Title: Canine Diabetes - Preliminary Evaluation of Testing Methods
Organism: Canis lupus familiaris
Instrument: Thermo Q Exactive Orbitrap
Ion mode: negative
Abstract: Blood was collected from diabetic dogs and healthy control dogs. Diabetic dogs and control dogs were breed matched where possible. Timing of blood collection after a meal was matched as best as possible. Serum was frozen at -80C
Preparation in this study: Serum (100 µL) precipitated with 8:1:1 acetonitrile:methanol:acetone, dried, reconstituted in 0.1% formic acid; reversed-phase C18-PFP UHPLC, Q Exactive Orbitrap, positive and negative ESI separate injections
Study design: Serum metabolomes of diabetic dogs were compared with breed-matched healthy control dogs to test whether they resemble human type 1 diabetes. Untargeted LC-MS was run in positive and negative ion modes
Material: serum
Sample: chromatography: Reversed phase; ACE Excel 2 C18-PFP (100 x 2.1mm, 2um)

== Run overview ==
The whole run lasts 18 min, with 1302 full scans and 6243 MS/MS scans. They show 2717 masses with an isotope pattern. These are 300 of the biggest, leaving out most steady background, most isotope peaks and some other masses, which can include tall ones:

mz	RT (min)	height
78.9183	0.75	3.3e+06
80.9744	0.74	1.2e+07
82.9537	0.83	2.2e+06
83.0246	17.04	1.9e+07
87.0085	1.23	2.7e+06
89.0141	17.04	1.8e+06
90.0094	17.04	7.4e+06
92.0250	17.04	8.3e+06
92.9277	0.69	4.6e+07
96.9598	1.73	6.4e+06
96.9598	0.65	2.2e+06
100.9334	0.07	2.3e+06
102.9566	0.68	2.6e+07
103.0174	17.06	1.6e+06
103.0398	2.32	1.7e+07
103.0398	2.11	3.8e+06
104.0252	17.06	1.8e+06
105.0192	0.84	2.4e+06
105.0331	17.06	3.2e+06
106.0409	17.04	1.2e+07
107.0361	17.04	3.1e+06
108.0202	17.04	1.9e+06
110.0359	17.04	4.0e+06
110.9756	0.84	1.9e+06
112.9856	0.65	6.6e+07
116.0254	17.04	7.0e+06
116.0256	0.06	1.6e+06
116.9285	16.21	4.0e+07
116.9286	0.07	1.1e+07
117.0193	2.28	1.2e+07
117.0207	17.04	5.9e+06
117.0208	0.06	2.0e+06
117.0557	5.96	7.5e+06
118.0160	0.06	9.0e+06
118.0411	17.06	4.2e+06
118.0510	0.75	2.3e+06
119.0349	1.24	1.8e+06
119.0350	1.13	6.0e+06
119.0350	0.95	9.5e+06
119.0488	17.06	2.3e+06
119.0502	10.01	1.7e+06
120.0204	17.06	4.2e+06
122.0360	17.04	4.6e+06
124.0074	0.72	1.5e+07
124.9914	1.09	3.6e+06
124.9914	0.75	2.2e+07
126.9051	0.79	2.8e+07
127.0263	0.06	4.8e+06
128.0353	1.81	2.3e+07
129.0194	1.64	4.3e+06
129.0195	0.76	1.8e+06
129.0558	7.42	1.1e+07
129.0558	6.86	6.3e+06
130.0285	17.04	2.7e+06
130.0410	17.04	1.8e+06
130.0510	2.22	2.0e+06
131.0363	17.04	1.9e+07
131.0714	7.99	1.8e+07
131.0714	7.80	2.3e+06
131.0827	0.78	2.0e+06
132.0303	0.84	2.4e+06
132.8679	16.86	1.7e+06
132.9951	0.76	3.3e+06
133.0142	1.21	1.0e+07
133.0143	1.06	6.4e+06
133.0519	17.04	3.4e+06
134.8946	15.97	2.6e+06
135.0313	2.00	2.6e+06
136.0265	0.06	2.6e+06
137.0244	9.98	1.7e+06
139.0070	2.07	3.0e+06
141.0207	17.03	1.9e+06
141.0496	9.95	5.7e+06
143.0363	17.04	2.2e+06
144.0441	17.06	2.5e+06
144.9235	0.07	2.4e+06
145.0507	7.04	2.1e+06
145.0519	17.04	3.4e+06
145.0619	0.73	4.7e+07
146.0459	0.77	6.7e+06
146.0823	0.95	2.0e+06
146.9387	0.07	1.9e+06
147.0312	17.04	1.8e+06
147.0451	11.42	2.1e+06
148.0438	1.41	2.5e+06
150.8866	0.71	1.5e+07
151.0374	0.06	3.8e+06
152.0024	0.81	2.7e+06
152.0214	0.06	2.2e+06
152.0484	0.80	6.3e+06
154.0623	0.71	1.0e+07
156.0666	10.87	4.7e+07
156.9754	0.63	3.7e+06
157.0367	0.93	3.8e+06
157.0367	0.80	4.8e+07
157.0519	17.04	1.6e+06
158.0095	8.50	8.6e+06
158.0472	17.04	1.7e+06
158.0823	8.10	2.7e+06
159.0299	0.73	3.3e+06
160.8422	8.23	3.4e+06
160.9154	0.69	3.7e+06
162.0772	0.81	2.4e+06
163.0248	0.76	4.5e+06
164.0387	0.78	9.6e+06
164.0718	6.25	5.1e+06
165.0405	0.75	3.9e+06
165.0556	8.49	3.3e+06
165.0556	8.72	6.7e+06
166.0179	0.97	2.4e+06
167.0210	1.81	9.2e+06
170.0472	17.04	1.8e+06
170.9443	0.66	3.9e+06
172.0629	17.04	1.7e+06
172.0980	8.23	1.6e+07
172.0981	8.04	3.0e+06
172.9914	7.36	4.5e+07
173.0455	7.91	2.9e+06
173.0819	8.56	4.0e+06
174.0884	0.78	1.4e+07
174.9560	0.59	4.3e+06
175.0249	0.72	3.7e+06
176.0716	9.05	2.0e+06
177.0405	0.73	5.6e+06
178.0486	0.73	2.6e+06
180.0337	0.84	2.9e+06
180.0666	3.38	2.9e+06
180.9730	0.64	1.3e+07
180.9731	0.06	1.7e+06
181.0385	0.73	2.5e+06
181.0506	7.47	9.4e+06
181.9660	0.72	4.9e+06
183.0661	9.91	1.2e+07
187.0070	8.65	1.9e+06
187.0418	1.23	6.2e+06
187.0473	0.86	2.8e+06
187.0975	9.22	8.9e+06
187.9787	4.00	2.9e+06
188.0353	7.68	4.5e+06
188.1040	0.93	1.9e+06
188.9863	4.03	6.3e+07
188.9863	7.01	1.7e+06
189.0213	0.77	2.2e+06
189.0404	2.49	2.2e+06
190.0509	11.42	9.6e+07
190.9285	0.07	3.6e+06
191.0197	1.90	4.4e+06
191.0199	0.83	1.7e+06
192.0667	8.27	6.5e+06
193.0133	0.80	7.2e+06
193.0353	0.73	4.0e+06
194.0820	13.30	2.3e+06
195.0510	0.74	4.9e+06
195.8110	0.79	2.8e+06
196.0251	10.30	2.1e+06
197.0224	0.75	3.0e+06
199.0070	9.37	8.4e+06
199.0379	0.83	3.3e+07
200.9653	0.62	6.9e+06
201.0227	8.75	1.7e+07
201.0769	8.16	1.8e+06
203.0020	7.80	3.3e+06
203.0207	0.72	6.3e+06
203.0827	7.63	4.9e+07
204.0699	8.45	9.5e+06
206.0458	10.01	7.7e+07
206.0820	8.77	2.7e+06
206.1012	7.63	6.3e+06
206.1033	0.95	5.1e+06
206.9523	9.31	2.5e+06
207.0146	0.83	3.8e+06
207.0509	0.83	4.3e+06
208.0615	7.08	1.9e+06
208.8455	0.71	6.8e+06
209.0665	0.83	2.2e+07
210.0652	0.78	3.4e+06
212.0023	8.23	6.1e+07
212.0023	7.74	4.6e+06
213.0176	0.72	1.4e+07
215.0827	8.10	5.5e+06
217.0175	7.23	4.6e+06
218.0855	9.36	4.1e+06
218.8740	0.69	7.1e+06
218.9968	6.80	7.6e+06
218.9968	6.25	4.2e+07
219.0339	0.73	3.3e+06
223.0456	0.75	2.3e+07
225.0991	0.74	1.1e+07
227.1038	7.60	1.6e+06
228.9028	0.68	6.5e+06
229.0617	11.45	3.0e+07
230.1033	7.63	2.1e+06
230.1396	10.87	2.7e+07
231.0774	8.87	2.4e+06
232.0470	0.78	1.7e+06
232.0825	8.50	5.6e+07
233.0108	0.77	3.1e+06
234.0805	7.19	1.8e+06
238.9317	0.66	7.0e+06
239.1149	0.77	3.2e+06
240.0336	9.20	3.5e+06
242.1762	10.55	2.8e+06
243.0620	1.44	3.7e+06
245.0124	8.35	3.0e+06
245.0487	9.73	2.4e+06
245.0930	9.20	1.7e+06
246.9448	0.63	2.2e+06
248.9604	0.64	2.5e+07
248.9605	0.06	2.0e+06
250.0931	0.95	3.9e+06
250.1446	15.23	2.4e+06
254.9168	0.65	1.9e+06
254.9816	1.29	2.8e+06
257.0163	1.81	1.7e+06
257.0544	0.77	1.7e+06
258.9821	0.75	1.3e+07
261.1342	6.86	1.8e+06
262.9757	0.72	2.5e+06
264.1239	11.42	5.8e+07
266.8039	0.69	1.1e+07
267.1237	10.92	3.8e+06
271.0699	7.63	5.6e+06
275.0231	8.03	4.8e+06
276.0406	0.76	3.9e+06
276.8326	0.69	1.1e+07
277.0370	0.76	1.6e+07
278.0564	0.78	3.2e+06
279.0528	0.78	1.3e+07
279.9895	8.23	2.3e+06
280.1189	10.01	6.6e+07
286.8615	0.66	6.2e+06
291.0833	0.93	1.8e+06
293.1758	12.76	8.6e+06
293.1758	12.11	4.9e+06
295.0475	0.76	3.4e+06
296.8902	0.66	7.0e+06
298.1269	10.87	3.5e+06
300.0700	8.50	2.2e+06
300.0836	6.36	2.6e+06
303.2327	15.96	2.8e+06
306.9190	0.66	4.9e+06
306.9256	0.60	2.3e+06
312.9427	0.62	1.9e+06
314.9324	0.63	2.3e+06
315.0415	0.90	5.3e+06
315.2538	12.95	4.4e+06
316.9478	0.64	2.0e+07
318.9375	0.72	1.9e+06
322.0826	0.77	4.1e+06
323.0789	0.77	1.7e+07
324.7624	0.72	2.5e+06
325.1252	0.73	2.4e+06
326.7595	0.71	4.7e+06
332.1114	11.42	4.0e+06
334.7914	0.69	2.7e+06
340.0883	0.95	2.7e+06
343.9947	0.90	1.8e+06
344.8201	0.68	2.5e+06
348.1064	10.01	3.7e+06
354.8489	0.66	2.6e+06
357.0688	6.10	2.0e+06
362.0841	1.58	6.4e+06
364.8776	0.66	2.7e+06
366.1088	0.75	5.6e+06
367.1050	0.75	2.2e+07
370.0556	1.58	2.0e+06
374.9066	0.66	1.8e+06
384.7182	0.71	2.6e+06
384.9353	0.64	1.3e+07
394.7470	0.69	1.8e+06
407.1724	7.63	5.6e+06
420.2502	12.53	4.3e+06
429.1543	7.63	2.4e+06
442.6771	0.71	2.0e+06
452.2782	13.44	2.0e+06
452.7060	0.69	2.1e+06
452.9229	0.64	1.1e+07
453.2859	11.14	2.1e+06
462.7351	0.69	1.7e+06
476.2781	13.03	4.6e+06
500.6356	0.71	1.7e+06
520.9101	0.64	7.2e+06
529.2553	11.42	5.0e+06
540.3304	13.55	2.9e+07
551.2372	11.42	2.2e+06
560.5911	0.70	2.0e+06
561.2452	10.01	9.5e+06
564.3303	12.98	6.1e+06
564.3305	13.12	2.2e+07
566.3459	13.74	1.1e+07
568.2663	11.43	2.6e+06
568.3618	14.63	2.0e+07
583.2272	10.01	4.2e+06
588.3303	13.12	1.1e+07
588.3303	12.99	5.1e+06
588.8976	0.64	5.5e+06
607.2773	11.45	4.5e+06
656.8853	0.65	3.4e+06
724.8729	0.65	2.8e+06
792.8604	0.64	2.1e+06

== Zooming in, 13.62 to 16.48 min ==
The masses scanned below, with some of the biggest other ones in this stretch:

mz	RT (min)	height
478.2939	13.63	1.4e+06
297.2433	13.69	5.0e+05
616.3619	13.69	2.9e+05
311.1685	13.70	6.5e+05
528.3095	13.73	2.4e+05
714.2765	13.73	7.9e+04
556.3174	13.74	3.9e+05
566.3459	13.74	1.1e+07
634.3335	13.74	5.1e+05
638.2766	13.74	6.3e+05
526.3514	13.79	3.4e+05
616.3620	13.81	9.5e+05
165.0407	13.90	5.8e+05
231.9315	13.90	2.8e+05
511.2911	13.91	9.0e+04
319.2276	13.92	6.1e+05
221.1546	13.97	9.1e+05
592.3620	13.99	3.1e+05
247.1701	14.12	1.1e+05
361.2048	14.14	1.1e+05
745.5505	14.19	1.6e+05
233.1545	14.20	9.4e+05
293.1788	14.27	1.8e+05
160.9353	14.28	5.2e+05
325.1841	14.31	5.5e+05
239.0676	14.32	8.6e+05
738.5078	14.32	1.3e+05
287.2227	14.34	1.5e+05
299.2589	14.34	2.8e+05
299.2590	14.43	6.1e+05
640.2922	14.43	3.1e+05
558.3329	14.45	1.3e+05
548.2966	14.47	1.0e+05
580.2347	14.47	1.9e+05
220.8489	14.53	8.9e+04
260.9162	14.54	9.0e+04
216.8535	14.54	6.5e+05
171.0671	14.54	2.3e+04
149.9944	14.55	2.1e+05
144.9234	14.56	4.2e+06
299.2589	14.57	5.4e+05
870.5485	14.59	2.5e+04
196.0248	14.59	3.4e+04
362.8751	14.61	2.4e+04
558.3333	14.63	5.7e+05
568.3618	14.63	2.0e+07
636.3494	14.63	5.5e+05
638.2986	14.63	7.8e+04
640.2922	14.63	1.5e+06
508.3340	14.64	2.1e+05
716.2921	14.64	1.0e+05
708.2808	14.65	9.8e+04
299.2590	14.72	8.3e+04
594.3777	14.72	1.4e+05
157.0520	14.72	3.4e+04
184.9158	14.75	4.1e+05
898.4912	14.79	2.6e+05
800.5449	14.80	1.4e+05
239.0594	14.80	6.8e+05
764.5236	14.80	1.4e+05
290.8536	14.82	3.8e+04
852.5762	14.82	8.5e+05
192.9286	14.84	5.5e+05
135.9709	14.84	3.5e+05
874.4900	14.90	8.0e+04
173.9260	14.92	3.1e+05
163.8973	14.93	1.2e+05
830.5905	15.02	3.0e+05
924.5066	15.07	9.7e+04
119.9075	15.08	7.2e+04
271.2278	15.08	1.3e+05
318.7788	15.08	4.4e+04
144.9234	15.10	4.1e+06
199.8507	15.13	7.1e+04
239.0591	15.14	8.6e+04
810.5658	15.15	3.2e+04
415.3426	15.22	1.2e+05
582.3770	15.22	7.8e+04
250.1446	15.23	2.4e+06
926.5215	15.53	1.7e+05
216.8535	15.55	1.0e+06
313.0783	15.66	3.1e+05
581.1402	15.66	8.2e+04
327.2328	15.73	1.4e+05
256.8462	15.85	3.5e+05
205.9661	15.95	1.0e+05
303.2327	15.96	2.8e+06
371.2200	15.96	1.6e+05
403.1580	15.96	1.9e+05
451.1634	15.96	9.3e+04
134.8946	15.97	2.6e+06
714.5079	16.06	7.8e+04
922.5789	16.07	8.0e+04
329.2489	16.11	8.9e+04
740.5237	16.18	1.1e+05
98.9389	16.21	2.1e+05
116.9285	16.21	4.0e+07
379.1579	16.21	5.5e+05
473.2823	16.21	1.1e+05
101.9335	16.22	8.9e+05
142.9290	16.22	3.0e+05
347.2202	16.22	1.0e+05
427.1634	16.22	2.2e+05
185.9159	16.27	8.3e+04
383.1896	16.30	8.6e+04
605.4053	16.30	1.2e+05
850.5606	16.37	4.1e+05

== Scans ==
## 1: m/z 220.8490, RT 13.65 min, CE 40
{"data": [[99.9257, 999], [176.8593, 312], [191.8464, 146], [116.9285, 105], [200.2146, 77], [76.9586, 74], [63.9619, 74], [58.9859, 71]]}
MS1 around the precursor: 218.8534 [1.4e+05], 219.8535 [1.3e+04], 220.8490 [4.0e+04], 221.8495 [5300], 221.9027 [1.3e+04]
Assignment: Reads as inorganic or metal-containing ion.

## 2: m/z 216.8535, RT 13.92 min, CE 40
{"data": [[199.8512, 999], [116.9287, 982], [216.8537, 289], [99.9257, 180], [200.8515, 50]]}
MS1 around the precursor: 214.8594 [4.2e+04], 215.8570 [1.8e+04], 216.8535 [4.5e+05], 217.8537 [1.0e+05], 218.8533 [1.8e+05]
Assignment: Reads as inorganic or metal-containing ion.

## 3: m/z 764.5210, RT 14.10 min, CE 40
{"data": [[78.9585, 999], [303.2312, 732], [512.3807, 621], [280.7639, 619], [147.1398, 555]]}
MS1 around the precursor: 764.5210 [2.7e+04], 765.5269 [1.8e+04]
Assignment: Tentative composition C43H75NO8P-. This scan alone may not settle the call.
Peak assignments: 78.9585: O3P-; 147.1398: C8H19O2-

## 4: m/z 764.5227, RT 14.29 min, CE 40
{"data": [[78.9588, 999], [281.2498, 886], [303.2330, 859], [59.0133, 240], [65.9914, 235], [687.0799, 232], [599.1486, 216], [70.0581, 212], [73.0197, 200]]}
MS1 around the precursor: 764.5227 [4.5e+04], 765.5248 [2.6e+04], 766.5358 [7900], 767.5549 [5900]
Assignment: Likely formula C43H76NO8P ([M-H]-, ion C43H75NO8P-). Likely class: Glycerophospholipids.
Peak assignments: 59.0133: C2H3O2-; 78.9588: O3P-; 303.2330: C20H31O2-

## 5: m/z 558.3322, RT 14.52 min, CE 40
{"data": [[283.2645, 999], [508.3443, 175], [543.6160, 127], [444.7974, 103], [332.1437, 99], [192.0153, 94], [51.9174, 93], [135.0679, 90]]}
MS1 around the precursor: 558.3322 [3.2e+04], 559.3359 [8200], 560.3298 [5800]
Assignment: Likely the lipid LPC 18:0 (C26H54NO7P, [M+Cl]-). This scan alone may not settle the call.
Peak assignments: 283.2645: C18H35O2-

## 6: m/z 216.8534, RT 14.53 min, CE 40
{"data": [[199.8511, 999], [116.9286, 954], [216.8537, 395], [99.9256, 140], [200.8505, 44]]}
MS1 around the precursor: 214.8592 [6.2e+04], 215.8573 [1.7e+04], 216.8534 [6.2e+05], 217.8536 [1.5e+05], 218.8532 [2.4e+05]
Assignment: Reads as inorganic or metal-containing ion.

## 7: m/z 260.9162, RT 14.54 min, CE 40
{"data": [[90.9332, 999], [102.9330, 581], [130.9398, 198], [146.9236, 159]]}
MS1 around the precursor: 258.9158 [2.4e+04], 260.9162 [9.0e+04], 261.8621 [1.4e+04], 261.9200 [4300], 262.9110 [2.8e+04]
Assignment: Reads as inorganic or metal-containing ion.

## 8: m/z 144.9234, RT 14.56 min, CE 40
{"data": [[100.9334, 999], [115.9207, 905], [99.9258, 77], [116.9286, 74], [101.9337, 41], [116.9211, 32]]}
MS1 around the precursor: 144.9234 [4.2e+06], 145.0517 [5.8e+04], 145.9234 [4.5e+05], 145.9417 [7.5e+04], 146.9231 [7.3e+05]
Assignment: Reads as inorganic or metal-containing ion.

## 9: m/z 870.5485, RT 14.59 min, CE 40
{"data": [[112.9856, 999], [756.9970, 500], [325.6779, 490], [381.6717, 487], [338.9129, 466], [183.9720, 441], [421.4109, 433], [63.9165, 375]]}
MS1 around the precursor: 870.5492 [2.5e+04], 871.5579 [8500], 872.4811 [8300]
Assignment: Tentative composition C46H81NO12P-. This ion alone may not settle the call. Much of the strong signal is not assigned to this ion.

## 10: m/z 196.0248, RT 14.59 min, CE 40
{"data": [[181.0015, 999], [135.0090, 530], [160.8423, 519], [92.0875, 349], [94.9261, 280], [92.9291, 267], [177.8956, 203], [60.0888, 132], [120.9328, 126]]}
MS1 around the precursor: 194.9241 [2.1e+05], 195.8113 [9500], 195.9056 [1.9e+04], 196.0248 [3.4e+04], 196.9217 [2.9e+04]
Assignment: Likely formula C8H7NO5 ([M-H]-, ion C8H6NO5-).

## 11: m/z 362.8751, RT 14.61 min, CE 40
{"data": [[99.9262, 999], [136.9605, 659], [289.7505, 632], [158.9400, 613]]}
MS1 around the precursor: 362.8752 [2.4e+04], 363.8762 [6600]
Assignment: Reads as inorganic or metal-containing ion.

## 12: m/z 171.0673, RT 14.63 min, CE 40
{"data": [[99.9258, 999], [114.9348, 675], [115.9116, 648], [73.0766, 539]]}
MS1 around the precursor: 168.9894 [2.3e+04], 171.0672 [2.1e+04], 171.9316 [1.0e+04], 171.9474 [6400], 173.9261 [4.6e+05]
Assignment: Reads as inorganic or metal-containing ion. This scan alone may not settle the call.

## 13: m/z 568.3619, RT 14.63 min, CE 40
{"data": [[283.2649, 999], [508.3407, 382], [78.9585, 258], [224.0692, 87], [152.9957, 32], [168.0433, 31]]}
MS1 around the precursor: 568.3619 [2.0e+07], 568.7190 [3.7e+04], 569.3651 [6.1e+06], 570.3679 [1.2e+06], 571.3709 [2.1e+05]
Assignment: Appears at about the same time as scan 5, and the two masses fit one molecule, C26H54NO7P, as [M+Cl]- there and [M+HCOO]- here. Level 3: LPC 18:0 | C26H54NO7P | [M+HCOO]-. Branching and the place of the chain on the backbone are not determined.
Peak assignments: 78.9585: O3P-; 224.0692: C7H15NO5P-; 283.2649: C18H35O2-; 508.3407: C25H51NO7P- (loss of C2H4O2)

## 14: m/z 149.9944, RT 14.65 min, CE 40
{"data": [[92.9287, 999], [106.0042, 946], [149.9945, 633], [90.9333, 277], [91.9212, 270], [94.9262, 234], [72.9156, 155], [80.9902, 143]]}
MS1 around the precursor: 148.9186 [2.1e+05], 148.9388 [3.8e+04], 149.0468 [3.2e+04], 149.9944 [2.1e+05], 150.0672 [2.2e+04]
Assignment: Reads as inorganic or metal-containing ion.

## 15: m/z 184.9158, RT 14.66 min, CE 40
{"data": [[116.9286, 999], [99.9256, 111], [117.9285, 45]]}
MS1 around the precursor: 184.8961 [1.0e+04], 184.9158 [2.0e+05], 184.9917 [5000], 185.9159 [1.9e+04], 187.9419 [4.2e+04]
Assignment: Reads as inorganic or metal-containing ion.

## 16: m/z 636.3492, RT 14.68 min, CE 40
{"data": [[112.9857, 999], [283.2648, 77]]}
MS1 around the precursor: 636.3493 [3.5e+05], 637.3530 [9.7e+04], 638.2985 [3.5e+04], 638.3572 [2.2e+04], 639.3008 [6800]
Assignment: Elutes with scan 5, and the two masses fit one molecule, C26H54NO7P, as [M+Cl]- there and [M+CF3COO]- here. Without that clue: Ion formula C28H56NNaO11P-; adduct and structure open. This ion alone may not settle the call.
Peak assignments: 112.9857: C2H2NaO4-; 283.2648: C18H35O2-

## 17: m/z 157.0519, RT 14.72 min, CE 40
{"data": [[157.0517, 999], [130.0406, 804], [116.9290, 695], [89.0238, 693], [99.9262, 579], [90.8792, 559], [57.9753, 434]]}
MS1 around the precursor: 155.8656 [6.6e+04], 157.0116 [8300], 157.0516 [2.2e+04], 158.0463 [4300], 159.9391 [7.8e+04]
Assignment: Tentative composition C8H5N4-. This scan alone may not settle the call. Much of the strong signal is not assigned to this ion.

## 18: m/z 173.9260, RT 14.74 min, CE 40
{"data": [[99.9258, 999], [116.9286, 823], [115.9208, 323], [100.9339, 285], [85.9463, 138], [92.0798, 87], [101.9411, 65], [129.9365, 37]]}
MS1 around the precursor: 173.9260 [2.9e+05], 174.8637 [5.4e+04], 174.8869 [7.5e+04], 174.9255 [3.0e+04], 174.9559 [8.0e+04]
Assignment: Reads as inorganic or metal-containing ion.

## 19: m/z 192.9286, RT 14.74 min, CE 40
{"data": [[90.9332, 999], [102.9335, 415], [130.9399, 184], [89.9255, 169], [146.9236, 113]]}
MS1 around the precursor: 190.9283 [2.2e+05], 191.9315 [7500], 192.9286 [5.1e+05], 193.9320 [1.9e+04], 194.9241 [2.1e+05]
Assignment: Reads as inorganic or metal-containing ion.

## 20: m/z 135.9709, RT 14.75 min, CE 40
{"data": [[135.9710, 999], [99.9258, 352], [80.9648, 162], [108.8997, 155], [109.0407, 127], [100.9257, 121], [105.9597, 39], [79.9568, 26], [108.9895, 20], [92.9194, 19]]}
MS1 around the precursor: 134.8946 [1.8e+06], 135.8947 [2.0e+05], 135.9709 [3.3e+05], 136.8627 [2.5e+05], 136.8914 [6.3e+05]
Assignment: Likely formula C2H3NO4S ([M-H]-, ion C2H2NO4S-).

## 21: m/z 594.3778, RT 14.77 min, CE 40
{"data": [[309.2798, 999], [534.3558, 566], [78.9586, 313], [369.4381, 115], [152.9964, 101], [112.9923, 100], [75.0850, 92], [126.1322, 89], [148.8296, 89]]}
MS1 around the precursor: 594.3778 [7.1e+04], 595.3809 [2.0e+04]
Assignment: [M+HCOO]- of LPC 20:1, C28H56NO7P (rule-based lipid annotation). Double-bond position and branching are not determined.
Peak assignments: 78.9586: O3P-; 152.9964: C3H6O5P-; 309.2798: C20H37O2-; 534.3558: C27H53NO7P- (loss of C2H4O2)

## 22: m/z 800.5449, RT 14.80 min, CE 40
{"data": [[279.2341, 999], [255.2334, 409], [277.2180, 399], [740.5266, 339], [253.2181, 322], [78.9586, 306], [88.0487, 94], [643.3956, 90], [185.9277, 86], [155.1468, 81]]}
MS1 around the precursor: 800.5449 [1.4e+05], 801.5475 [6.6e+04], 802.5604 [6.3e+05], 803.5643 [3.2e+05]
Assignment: phosphatidylcholine; PC 34:3; C42H78NO8P; [M+HCOO]-. Sum composition; the individual chains are not resolved.
Peak assignments: 78.9586: O3P-; 253.2181: C16H29O2-; 255.2334: C16H31O2-; 277.2180: C18H29O2-; 279.2341: C18H31O2-

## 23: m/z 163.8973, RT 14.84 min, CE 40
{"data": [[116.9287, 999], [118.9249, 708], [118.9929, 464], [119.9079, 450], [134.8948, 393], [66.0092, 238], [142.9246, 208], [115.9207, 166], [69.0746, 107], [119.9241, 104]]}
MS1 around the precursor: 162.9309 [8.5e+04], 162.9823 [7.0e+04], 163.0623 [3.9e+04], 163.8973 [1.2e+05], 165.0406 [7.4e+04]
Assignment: Reads as inorganic or metal-containing ion.

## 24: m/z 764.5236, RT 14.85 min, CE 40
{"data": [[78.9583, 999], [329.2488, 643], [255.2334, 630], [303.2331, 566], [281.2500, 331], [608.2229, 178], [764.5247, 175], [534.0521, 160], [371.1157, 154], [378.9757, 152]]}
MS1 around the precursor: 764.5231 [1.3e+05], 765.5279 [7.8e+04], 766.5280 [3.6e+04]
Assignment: Likely formula C43H76NO8P ([M-H]-, ion C43H75NO8P-). Likely class: Glycerophospholipids.
Peak assignments: 78.9583: O3P-; 255.2334: C16H31O2-; 303.2331: C20H31O2-; 329.2488: C22H33O2-; 764.5247: C43H75NO8P- (precursor)

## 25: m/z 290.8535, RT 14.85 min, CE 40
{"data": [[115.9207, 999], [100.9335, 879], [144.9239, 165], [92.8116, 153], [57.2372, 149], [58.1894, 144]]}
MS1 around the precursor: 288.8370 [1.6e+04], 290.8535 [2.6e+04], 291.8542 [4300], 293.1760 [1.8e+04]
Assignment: Reads as inorganic or metal-containing ion.

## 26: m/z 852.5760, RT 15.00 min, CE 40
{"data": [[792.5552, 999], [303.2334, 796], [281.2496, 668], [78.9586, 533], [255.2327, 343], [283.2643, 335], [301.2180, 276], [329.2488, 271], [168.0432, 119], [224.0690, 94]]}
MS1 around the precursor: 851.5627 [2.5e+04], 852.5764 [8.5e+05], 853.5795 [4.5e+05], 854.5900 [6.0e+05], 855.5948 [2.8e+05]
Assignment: Lipid: PC 38:5 (C46H82NO8P, [M+HCOO]-).
Peak assignments: 78.9586: O3P-; 168.0432: C4H11NO4P-; 224.0690: C7H15NO5P-; 255.2327: C16H31O2-; 281.2496: C18H33O2-; 283.2643: C18H35O2-; 301.2180: C20H29O2-; 303.2334: C20H31O2-; 329.2488: C22H33O2-; 792.5552: C45H79NO8P- (loss of C2H4O2)

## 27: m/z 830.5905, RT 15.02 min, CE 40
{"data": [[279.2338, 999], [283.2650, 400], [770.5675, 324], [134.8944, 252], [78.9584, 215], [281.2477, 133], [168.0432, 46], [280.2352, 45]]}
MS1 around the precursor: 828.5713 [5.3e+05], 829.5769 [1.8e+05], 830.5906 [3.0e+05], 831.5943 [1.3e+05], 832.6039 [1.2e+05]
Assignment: Level 3: PC 18:0_18:2 | C44H84NO8P | [M+HCOO]-. Double-bond positions are not determined.
Peak assignments: 78.9584: O3P-; 168.0432: C4H11NO4P-; 279.2338: C18H31O2-; 283.2650: C18H35O2-

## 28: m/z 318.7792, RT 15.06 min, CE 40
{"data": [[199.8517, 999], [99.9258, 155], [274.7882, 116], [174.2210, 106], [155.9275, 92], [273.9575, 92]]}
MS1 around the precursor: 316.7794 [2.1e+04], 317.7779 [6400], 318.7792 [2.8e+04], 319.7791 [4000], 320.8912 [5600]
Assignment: Reads as inorganic or metal-containing ion.

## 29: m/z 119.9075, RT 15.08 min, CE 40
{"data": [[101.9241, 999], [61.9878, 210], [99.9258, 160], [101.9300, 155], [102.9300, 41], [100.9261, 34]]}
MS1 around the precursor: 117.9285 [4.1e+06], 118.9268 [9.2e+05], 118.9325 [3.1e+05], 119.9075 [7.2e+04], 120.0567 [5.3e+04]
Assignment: Reads as inorganic or metal-containing ion. The spectrum may be mixed.

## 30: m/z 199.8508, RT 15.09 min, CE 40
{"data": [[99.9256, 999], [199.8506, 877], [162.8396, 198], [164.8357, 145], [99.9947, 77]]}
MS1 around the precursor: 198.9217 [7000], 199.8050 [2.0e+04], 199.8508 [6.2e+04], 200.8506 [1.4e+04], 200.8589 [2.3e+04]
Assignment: Reads as inorganic or metal-containing ion. This scan alone may not settle the call.

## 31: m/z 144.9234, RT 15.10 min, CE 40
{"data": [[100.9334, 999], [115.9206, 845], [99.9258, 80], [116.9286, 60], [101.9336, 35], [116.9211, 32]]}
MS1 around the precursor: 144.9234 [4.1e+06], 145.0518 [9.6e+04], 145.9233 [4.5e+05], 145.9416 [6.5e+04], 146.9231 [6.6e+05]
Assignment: Reads as inorganic or metal-containing ion.

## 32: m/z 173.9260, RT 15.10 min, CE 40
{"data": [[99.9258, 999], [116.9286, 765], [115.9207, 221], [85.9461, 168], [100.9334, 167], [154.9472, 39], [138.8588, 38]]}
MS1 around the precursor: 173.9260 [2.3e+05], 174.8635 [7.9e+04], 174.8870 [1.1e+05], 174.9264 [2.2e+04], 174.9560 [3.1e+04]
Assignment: Reads as inorganic or metal-containing ion.

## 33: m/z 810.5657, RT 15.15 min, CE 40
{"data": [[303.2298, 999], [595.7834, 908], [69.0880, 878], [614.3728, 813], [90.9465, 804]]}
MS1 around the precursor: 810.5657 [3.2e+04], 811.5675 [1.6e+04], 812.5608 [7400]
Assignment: Tentative composition C45H81NO9P-. Much of the strong signal is not assigned to this ion.

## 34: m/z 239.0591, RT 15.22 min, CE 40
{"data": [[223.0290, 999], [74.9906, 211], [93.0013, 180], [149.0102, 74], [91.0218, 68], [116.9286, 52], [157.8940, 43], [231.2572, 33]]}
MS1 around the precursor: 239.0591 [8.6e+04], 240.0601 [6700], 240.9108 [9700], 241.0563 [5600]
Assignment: Mass differences fit C6H10O4 to 93.0013. Candidate ion formulas, none certain: C8H15O6S- 0.82. If right, neutral C8H16O6S, [M-H]-. Under C8H15O6S-: fragments: 223.0290 C7H11O6S-, 149.0102 C4H5O6-, 93.0013 C2H5O2S-, 91.0218 C3H7OS-, 74.9906 C2H3OS-. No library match.

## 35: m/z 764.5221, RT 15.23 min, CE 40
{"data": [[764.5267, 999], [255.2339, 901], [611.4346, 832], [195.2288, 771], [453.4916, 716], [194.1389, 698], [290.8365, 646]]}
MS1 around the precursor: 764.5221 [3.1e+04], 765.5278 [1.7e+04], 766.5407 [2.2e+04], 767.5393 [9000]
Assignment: Likely formula C43H76NO8P ([M-H]-, ion C43H75NO8P-). Likely class: Glycerophospholipids. This scan alone may not settle the call.
Peak assignments: 255.2339: C16H31O2-; 611.4346: C41H57NO3-•; 764.5267: C43H75NO8P- (precursor)

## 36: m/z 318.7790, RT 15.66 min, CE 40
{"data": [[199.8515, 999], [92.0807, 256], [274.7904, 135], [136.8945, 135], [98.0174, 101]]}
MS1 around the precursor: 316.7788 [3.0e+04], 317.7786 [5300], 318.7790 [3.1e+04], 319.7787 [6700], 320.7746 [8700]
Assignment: Reads as inorganic or metal-containing ion.

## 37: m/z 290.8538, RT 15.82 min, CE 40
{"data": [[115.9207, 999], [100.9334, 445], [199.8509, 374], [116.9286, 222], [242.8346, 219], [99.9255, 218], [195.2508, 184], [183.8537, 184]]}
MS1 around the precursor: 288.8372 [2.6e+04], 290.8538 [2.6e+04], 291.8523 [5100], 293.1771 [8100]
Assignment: Reads as inorganic or metal-containing ion.

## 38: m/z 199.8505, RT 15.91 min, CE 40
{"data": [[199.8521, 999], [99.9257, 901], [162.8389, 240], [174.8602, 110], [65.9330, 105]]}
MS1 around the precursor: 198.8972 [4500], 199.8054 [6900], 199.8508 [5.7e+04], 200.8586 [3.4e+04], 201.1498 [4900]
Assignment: Reads as inorganic or metal-containing ion.

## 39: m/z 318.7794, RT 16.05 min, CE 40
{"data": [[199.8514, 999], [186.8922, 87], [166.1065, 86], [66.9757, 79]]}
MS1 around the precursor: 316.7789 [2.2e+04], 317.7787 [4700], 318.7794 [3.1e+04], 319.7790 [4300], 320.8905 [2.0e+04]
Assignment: Reads as inorganic or metal-containing ion.

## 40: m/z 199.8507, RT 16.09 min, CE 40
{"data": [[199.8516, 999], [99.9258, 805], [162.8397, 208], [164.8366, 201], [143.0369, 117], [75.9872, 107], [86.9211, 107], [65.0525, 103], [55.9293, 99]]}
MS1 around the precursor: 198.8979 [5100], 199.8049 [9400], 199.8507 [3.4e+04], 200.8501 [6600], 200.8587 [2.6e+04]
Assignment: Reads as inorganic or metal-containing ion. This scan alone may not settle the call.

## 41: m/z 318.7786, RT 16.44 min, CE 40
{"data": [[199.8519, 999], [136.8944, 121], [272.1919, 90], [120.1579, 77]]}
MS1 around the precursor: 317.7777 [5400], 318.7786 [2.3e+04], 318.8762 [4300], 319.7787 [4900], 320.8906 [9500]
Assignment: Reads as inorganic or metal-containing ion.

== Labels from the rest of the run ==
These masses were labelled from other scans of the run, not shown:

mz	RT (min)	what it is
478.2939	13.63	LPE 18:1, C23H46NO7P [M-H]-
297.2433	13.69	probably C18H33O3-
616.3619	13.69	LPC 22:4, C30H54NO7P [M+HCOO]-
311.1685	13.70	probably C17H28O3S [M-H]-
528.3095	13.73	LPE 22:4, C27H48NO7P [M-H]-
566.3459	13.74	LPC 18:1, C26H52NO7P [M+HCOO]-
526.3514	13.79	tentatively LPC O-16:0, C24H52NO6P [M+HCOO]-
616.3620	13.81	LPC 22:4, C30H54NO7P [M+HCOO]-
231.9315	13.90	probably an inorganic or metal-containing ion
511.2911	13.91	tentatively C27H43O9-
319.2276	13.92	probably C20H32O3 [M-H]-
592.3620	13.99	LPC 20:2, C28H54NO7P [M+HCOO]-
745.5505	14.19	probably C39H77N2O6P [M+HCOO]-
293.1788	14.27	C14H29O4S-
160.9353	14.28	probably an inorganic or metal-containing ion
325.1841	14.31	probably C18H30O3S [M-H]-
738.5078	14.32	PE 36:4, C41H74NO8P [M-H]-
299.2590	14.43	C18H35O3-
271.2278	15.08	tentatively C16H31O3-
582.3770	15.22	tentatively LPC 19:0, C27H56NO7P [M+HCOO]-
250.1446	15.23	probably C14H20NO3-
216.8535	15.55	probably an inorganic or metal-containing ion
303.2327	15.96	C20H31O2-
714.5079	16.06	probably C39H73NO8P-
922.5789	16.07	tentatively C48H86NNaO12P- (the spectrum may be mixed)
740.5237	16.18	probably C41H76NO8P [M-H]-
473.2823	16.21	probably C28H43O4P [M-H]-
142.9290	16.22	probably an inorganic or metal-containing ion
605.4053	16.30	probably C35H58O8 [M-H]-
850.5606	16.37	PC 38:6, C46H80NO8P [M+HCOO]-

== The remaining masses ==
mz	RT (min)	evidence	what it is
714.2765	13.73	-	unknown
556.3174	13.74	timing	probably [M+Cl]- of the molecule that gives 566.3459 (LPC 18:1)
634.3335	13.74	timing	probably [M+HCOO+HCOONa]- of the molecule that gives 566.3459 (LPC 18:1)
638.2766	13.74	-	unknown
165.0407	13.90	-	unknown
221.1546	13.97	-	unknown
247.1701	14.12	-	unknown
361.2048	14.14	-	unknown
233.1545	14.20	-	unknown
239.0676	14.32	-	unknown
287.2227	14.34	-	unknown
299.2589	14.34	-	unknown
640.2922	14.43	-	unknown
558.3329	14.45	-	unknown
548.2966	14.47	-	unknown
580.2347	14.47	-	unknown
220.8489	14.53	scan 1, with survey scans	probably an isotope peak of 218.8533
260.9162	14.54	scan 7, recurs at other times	probably an inorganic or metal-containing ion (perhaps background, or a peak's tail)
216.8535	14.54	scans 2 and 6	probably an inorganic or metal-containing ion
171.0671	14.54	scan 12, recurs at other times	probably an inorganic or metal-containing ion (perhaps background, or a peak's tail)
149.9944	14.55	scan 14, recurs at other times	probably an inorganic or metal-containing ion (perhaps background, or a peak's tail)
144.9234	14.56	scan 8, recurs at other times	probably an inorganic or metal-containing ion (perhaps background, or a peak's tail)
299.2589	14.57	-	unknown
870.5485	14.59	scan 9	tentatively C46H81NO12P- (the spectrum may be mixed)
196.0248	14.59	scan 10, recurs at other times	probably C8H7NO5 [M-H]- (perhaps background, or a peak's tail)
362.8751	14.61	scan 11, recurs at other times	probably an inorganic or metal-containing ion (perhaps background, or a peak's tail)
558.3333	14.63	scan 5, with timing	probably [M+Cl]- of the molecule that gives 568.3618 (LPC 18:0)
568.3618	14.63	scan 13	LPC 18:0, C26H54NO7P [M+HCOO]-
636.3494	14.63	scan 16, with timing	probably [M+HCOO+HCOONa]- of the molecule that gives 568.3618 (LPC 18:0)
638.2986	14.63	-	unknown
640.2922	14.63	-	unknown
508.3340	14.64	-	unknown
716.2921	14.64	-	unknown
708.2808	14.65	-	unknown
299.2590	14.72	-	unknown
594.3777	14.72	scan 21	LPC 20:1, C28H56NO7P [M+HCOO]-
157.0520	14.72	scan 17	tentatively C8H5N4- (the spectrum may be mixed)
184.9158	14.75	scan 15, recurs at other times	probably an inorganic or metal-containing ion (perhaps background, or a peak's tail)
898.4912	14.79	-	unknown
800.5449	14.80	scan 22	PC 34:3, C42H78NO8P [M+HCOO]-
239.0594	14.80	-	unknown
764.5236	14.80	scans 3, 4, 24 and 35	probably C43H76NO8P [M-H]-
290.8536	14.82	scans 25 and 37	probably an inorganic or metal-containing ion
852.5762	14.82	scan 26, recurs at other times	PC 38:5, C46H82NO8P [M+HCOO]- (perhaps background, or a peak's tail)
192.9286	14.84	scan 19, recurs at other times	probably an inorganic or metal-containing ion (perhaps background, or a peak's tail)
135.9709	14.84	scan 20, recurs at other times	probably C2H3NO4S [M-H]- (perhaps background, or a peak's tail)
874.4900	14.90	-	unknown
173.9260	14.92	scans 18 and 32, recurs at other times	probably an inorganic or metal-containing ion (perhaps background, or a peak's tail)
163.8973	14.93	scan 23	probably an inorganic or metal-containing ion
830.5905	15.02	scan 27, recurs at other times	PC 18:0_18:2, C44H84NO8P [M+HCOO]- (perhaps background, or a peak's tail)
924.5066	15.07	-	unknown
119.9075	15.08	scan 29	probably an inorganic or metal-containing ion
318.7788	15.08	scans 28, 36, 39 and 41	probably an inorganic or metal-containing ion
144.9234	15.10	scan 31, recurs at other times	probably an inorganic or metal-containing ion (perhaps background, or a peak's tail)
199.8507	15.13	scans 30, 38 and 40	probably an inorganic or metal-containing ion
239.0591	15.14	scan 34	unknown
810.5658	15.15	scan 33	tentatively C45H81NO9P- (the spectrum may be mixed)
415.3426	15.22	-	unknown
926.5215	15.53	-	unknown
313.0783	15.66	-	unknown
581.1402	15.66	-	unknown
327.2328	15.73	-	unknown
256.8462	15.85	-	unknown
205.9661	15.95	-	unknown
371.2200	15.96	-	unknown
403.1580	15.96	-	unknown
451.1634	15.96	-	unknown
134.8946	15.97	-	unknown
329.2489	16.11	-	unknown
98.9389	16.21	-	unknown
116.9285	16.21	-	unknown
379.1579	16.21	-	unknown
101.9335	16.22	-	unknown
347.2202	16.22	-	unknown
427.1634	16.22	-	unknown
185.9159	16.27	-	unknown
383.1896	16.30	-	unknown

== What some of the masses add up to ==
- At 13.74 min, 3 masses probably come from one molecule, LPC 18:1 (C26H52NO7P): 566.3459 [M+HCOO]-, 556.3174 [M+Cl]- and 634.3335 [M+HCOO+HCOONa]-.
- At 14.63 min, 3 masses probably come from one molecule, LPC 18:0 (C26H54NO7P): 568.3618 [M+HCOO]-, 558.3333 [M+Cl]- and 636.3494 [M+HCOO+HCOONa]-.